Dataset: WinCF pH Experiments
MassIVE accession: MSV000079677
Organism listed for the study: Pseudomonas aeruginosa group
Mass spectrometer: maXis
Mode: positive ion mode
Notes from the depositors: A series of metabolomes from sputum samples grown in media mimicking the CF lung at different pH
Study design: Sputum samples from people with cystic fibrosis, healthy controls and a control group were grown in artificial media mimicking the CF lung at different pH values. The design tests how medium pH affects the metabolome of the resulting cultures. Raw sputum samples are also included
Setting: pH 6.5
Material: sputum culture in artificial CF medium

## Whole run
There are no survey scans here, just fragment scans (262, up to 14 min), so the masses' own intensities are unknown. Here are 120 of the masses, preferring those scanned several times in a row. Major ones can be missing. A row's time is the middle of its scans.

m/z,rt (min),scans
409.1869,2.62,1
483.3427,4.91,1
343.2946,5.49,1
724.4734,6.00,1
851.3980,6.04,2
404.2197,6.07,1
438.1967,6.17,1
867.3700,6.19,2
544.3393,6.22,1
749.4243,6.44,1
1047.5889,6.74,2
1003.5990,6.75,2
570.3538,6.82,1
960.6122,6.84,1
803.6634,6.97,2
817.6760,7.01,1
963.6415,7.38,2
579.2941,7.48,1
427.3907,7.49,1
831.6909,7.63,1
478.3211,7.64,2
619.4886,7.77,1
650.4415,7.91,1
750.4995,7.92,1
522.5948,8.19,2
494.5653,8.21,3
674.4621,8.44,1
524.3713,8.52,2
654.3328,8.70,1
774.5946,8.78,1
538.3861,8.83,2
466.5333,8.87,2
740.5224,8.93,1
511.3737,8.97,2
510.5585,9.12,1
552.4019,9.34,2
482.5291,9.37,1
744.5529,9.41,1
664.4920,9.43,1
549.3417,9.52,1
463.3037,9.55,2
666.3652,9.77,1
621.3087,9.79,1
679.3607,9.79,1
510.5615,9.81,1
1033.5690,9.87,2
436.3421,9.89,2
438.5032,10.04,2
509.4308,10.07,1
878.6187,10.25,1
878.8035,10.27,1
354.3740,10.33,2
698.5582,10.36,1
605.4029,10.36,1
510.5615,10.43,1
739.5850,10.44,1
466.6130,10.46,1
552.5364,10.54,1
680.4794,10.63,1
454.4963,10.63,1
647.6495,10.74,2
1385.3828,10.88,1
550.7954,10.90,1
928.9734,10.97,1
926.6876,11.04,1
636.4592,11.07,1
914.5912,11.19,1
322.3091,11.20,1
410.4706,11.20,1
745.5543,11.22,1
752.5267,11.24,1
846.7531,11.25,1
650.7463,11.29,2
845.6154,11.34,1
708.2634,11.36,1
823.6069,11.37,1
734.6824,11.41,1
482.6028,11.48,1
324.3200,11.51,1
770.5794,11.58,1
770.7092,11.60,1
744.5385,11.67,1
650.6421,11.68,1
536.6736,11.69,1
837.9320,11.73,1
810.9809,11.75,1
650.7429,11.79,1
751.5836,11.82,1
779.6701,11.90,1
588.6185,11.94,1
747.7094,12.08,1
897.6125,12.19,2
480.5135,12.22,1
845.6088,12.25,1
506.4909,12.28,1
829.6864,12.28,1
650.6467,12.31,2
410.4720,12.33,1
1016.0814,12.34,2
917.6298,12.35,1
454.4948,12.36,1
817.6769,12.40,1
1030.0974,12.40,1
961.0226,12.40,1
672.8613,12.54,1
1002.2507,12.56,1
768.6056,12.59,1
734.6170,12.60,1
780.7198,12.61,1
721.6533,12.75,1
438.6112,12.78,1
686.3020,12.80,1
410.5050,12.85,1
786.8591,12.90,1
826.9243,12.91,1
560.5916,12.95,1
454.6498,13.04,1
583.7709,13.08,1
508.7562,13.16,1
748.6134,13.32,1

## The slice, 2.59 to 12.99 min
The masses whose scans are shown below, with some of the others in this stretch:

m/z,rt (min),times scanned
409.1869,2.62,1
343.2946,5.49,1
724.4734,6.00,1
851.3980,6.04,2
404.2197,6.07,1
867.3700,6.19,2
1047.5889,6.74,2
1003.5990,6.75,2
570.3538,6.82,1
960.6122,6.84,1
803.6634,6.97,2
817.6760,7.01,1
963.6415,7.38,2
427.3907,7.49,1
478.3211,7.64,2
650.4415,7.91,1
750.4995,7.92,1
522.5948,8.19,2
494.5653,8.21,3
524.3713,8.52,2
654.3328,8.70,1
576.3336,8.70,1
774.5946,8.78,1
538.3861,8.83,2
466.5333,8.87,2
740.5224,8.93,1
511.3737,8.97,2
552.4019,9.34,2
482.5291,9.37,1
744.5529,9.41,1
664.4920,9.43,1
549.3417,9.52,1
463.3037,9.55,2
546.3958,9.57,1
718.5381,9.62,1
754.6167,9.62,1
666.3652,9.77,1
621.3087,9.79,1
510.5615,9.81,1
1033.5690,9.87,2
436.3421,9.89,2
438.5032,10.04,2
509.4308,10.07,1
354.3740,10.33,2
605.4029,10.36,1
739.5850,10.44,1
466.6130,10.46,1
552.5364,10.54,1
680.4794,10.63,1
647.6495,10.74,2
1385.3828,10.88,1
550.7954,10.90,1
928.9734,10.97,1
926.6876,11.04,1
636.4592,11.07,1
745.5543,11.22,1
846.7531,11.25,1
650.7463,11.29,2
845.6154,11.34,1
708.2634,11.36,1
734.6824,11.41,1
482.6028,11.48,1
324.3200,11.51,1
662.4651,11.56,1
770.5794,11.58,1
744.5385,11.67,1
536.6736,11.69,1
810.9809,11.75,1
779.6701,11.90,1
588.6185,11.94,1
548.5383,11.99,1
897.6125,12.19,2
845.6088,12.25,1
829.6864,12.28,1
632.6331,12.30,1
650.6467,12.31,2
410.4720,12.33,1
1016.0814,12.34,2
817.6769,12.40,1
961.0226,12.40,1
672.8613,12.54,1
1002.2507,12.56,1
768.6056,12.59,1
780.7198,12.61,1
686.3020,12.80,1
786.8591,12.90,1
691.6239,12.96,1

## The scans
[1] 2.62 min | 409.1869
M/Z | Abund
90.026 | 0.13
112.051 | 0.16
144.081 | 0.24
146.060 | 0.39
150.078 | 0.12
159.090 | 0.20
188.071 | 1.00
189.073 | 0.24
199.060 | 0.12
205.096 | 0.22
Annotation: Composition C22H25N4O4+; not identified further.
Fragment ions:
  112.051 C4H6N3O+
  144.081 C10H10N+
  146.060 C9H8NO+
  150.078 C8H10N2O+•
  188.071 C11H10NO2+
  199.060 C10H7N4O+
  205.096 C11H13N2O2+

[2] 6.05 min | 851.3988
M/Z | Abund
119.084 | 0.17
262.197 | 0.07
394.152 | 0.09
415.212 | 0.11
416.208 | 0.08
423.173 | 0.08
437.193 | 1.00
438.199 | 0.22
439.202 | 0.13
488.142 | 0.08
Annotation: Best ion formula, uncertain: C48H60NaO12+. This scan alone may not settle the call.
Fragment ions:
  415.212 C24H31O6+
  439.202 C31H28NaO+

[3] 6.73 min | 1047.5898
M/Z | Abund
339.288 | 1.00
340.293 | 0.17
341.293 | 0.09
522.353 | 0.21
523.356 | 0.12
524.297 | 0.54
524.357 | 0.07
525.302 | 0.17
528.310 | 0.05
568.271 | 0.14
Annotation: Best ion formula, uncertain: C48H93N2O18P2+. Another ion of the same compound would help confirm this. Some main peaks are unassigned, so the spectrum may be mixed.

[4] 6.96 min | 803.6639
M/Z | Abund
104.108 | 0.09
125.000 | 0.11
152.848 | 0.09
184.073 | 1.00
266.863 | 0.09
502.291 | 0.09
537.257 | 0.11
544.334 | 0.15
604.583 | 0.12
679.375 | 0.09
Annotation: Probably SM 40:1;O3, C45H91N2O7P, as [M+H]+.
Fragment ions:
  104.108 C5H14NO+
  125.000 C2H6O4P+
  184.073 C5H15NO4P+
  604.583 C43H74N+

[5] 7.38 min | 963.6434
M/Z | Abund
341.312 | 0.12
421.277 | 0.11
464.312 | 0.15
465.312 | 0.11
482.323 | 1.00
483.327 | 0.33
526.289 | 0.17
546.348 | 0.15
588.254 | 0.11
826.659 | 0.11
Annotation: Best ion formula, uncertain: C46H97N2O14P2+. This scan alone may not settle the call.
Fragment ions:
  588.254 C20H48NO14P2+

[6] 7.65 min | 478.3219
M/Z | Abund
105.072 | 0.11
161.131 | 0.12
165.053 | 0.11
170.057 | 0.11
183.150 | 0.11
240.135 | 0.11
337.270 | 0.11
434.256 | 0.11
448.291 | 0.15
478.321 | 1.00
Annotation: Best ion formula, uncertain: C33H40N3+. This scan alone may not settle the call.

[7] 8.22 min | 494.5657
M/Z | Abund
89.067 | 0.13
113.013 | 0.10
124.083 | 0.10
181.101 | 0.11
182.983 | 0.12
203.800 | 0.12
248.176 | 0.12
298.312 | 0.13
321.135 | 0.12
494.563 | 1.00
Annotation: Best ion formula, uncertain: C34H72N+. This scan alone may not settle the call.

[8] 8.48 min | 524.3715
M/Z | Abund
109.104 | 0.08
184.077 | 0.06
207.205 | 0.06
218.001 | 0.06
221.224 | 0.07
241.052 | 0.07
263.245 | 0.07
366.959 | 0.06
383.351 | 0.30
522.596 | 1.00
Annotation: Best ion formula, uncertain: C26H55NO7P+.

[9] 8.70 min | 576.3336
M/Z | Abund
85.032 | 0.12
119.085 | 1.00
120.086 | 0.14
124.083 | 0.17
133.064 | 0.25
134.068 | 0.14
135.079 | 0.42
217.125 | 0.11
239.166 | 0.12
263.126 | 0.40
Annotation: Fragments with one fitting formula: 119.085 C9H11+.

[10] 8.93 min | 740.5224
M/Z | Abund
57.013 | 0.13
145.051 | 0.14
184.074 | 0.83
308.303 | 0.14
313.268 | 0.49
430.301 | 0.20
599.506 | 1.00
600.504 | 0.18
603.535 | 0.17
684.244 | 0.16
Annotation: Composition C41H75NO8P+; not identified further. Class: Glycerophospholipids.
Fragment ions:
  145.051 C9H7NO+•
  184.074 C5H15NO4P+
  599.506 C39H67O4+
  603.535 C39H71O4+

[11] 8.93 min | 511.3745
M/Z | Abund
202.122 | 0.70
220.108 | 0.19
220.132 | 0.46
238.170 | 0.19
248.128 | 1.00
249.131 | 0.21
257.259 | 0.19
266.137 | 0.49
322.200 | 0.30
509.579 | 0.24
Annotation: Tentative formulas, best first: C28H51N2O6+ 0.25.

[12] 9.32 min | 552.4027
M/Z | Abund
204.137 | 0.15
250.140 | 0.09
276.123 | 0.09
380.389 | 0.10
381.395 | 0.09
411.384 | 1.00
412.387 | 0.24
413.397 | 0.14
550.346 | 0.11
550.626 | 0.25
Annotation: [M+H]+ of LPE 23:0, C28H58NO7P (rule-based lipid annotation).
Fragment ions:
  204.137 C13H18NO+
  380.389 C25H50NO+
  411.384 C26H51O3+
  413.397 C26H53O3+

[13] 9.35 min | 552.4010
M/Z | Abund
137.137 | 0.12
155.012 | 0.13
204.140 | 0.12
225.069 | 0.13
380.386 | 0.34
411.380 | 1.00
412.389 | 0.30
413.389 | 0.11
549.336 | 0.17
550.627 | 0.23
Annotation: [M+H]+ of LPE 23:0, C28H58NO7P (rule-based lipid annotation). The spectrum gives chain length, not branching or attachment site.
Fragment ions:
  380.386 C25H50NO+

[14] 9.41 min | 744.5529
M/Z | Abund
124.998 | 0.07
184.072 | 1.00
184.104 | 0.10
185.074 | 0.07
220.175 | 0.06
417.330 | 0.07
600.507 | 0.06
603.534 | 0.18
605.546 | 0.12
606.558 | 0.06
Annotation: Composition C41H79NO8P+; not identified further.
Fragment ions:
  600.507 C35H71NO4P+
  603.534 C39H71O4+
  605.546 C39H73O4+

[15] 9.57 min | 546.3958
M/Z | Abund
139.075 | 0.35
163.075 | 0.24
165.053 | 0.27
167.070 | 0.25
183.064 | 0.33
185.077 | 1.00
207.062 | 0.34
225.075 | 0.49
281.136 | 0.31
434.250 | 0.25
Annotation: Unassigned.

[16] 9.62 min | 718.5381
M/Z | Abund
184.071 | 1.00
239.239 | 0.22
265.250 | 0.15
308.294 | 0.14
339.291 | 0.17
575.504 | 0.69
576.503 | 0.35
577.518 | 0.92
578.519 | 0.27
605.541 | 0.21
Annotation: Composition C39H77NO8P+; not identified further.
Fragment ions:
  308.294 C20H38NO+
  339.291 C21H39O3+
  575.504 C37H67O4+
  577.518 C37H69O4+
  605.541 C38H71NO4+•

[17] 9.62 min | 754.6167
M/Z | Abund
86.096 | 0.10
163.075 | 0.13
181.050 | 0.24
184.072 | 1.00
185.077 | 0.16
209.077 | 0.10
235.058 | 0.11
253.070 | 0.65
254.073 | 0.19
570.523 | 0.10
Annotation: Fragments with one fitting formula: 86.096 C5H12N+.

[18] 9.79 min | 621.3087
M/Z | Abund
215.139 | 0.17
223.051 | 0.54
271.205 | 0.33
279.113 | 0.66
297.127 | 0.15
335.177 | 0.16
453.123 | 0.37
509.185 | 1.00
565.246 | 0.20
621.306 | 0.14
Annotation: Likely formula C33H50O7P2 ([M+H]+, ion C33H51O7P2+).
Fragment ions:
  223.051 C11H12O3P+
  271.205 C19H27O+
  297.127 C22H17O+
  453.123 C21H27O7P2+
  509.185 C25H35O7P2+
  565.246 C29H43O7P2+ (C4H8 lost)
  621.306 C33H51O7P2+ precursor

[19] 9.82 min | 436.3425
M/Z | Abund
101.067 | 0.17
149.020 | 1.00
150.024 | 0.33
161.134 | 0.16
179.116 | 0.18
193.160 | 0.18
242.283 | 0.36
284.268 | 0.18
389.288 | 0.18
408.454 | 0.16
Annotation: Best ion formula, uncertain: C26H46NO4+. This scan alone may not settle the call. Some main peaks are unassigned, so the spectrum may be mixed.

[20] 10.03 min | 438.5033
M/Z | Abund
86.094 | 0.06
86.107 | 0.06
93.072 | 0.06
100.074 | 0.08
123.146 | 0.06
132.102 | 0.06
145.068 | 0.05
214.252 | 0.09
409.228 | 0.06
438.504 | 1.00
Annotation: Best ion formula, uncertain: C30H64N+.

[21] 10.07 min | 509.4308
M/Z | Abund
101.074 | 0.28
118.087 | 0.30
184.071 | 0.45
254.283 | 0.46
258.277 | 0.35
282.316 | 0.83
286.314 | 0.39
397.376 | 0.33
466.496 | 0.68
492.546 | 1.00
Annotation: Unassigned.

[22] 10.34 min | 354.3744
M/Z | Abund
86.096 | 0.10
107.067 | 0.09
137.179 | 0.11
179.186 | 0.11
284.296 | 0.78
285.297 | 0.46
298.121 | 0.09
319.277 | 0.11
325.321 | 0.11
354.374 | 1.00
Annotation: Likely formula C23H47NO ([M+H]+, ion C23H48NO+).

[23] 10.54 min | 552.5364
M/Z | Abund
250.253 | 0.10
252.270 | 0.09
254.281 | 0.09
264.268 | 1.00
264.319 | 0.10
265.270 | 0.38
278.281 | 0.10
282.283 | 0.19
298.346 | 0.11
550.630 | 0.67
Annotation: Composition C35H70NO3+; not identified further. This scan alone may not settle the call.

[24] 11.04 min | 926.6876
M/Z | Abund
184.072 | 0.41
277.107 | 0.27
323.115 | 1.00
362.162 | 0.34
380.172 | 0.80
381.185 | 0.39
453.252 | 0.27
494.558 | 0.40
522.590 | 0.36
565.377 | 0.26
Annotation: Best ion formula, uncertain: C52H97NO10P+.
Fragment ions:
  277.107 C15H17O5+
  323.115 C19H17NO4+•
  362.162 C20H27O4P+•
  380.172 C19H26NO7+
  381.185 C27H25O2+
  453.252 C28H38O3P+

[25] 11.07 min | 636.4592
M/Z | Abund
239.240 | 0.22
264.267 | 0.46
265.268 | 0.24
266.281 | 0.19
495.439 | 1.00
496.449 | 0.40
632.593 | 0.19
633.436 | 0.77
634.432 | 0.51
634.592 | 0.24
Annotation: [M+H]+ of PE 28:0, C33H66NO8P (rule-based lipid annotation).
Fragment ions:
  264.267 C18H34N+
  495.439 C31H59O4+

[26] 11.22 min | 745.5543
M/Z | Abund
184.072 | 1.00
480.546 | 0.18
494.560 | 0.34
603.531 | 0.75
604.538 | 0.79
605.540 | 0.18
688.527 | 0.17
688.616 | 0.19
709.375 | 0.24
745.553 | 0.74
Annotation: Mass differences fit C2H8NO4P to 604.538.

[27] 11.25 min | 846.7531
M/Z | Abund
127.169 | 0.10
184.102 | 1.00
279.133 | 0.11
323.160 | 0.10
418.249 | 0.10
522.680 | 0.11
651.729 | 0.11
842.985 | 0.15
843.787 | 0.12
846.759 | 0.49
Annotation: Best ion formula, uncertain: C53H100NO6+. Some main peaks are unassigned, so the spectrum may be mixed.

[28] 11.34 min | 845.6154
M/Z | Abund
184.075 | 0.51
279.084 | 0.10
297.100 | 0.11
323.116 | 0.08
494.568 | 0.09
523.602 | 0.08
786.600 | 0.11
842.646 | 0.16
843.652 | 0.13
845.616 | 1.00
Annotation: Not annotated.

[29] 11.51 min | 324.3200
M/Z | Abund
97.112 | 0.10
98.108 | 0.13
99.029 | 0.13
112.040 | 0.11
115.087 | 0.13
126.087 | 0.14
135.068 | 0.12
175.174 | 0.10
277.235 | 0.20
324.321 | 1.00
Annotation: Fragments with one fitting formula: 115.087 C5H11N2O+.

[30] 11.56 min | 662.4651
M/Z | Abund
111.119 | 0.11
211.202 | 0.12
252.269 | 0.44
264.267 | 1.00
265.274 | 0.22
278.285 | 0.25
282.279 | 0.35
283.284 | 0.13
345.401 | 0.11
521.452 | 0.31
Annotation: Unknown.

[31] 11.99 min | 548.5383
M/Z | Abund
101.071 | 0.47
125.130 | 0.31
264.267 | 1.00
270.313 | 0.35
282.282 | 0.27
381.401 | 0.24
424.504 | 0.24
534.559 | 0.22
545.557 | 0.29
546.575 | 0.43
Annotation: [M+H-H2O]+ of Cer 18:1;O2/18:0, C36H71NO3 (rule-based lipid annotation).
Fragment ions:
  264.267 C18H34N+
  270.313 C18H40N+

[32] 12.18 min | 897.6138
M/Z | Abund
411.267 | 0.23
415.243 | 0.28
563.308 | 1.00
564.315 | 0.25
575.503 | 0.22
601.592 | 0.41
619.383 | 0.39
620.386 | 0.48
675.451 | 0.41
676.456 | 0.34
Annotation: No annotation.

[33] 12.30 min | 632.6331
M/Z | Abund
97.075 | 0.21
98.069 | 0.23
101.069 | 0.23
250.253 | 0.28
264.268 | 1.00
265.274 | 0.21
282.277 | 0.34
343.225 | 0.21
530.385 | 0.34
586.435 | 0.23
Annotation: [M+H-H2O]+ of Cer 18:1;O2/24:0, C42H83NO3 (rule-based lipid annotation).
Fragment ions:
  250.253 C17H32N+
  264.268 C18H34N+

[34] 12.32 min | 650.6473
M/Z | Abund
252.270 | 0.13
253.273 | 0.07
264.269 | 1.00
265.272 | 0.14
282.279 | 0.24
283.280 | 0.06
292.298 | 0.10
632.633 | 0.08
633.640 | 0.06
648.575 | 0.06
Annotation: Lipid: Cer 18:1;O2/24:0 (C42H83NO3, [M+H]+).
Fragment ions:
  252.270 C17H34N+
  264.269 C18H34N+
  282.279 C18H36NO+
  292.298 C20H38N+
  632.633 C42H82NO2+ (H2O lost)

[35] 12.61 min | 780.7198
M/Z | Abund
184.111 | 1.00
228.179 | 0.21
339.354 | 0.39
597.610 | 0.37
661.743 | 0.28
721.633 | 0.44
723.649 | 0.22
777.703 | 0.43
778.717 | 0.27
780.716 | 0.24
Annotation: Not annotated.

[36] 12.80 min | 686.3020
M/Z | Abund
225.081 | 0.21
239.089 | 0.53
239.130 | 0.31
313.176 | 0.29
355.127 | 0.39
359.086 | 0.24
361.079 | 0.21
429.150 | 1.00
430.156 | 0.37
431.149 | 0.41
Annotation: Best ion formula, uncertain: C32H48NO15+.

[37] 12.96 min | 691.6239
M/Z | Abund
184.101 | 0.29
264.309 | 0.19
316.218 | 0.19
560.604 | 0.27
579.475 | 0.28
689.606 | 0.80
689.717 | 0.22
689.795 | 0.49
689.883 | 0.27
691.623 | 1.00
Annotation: Best ion formula, uncertain: C44H83O5+. Some main peaks are unassigned, so the spectrum may be mixed.

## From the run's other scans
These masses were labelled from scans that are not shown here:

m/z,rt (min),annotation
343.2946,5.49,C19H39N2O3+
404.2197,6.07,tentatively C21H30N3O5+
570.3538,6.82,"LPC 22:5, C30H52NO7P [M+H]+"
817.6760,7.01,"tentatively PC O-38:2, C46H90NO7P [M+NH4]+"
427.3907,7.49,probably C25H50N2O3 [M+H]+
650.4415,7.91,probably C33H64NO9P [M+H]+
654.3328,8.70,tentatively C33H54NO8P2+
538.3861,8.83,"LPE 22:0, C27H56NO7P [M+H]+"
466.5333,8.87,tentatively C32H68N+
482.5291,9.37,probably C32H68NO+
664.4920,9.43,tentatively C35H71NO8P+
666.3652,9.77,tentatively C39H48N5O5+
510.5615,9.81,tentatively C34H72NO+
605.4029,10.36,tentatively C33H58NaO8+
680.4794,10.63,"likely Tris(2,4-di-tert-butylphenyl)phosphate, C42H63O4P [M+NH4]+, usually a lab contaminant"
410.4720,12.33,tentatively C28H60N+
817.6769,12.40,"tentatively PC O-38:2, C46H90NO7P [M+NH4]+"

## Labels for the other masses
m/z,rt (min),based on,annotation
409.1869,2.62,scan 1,C22H25N4O4+
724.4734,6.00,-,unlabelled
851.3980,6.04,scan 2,tentatively C48H60NaO12+
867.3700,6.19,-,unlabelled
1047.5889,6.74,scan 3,tentatively C48H93N2O18P2+ (the spectrum may be mixed)
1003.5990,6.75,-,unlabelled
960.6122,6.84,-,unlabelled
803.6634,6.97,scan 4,"likely SM 40:1;O3, C45H91N2O7P [M+H]+"
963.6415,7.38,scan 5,tentatively C46H97N2O14P2+
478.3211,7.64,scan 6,tentatively C33H40N3+
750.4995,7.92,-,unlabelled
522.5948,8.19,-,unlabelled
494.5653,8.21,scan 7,tentatively C34H72N+
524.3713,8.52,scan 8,tentatively C26H55NO7P+
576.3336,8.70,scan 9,unlabelled
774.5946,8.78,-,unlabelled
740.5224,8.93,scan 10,C41H75NO8P+
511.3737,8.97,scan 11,unlabelled
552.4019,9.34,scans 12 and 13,"LPE 23:0, C28H58NO7P [M+H]+"
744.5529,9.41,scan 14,C41H79NO8P+
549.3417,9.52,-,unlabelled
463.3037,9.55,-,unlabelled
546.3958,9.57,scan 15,unlabelled
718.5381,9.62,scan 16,C39H77NO8P+
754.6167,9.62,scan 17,unlabelled
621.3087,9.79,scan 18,probably C33H50O7P2 [M+H]+
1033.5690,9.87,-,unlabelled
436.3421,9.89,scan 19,tentatively C26H46NO4+ (the spectrum may be mixed)
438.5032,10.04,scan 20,tentatively C30H64N+
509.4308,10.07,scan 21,unlabelled
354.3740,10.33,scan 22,probably C23H47NO [M+H]+
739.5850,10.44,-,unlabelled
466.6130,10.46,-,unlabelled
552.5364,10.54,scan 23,probably C35H70NO3+
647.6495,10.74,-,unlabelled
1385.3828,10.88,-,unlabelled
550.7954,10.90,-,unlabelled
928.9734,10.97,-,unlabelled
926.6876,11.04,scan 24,tentatively C52H97NO10P+
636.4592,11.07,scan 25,"PE 28:0, C33H66NO8P [M+H]+"
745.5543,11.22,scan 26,unlabelled
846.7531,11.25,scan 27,tentatively C53H100NO6+ (the spectrum may be mixed)
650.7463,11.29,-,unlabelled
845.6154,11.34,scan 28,unlabelled
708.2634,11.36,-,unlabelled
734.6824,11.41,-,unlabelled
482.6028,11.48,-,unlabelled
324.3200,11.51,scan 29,unlabelled
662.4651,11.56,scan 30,unlabelled
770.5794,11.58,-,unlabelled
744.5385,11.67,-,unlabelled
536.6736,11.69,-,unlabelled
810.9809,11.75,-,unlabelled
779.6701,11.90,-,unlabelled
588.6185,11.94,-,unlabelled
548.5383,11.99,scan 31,"Cer 18:1;O2/18:0, C36H71NO3 [M+H-H2O]+"
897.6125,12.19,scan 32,unlabelled
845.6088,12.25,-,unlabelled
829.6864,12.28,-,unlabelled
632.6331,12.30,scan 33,"Cer 18:1;O2/24:0, C42H83NO3 [M+H-H2O]+"
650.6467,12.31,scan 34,"Cer 18:1;O2/24:0, C42H83NO3 [M+H]+"
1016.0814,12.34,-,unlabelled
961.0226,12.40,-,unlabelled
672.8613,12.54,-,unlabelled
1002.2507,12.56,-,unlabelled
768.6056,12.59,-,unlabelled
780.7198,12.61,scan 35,unlabelled
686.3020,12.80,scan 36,tentatively C32H48NO15+
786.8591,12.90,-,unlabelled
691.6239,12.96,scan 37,tentatively C44H83O5+ (the spectrum may be mixed)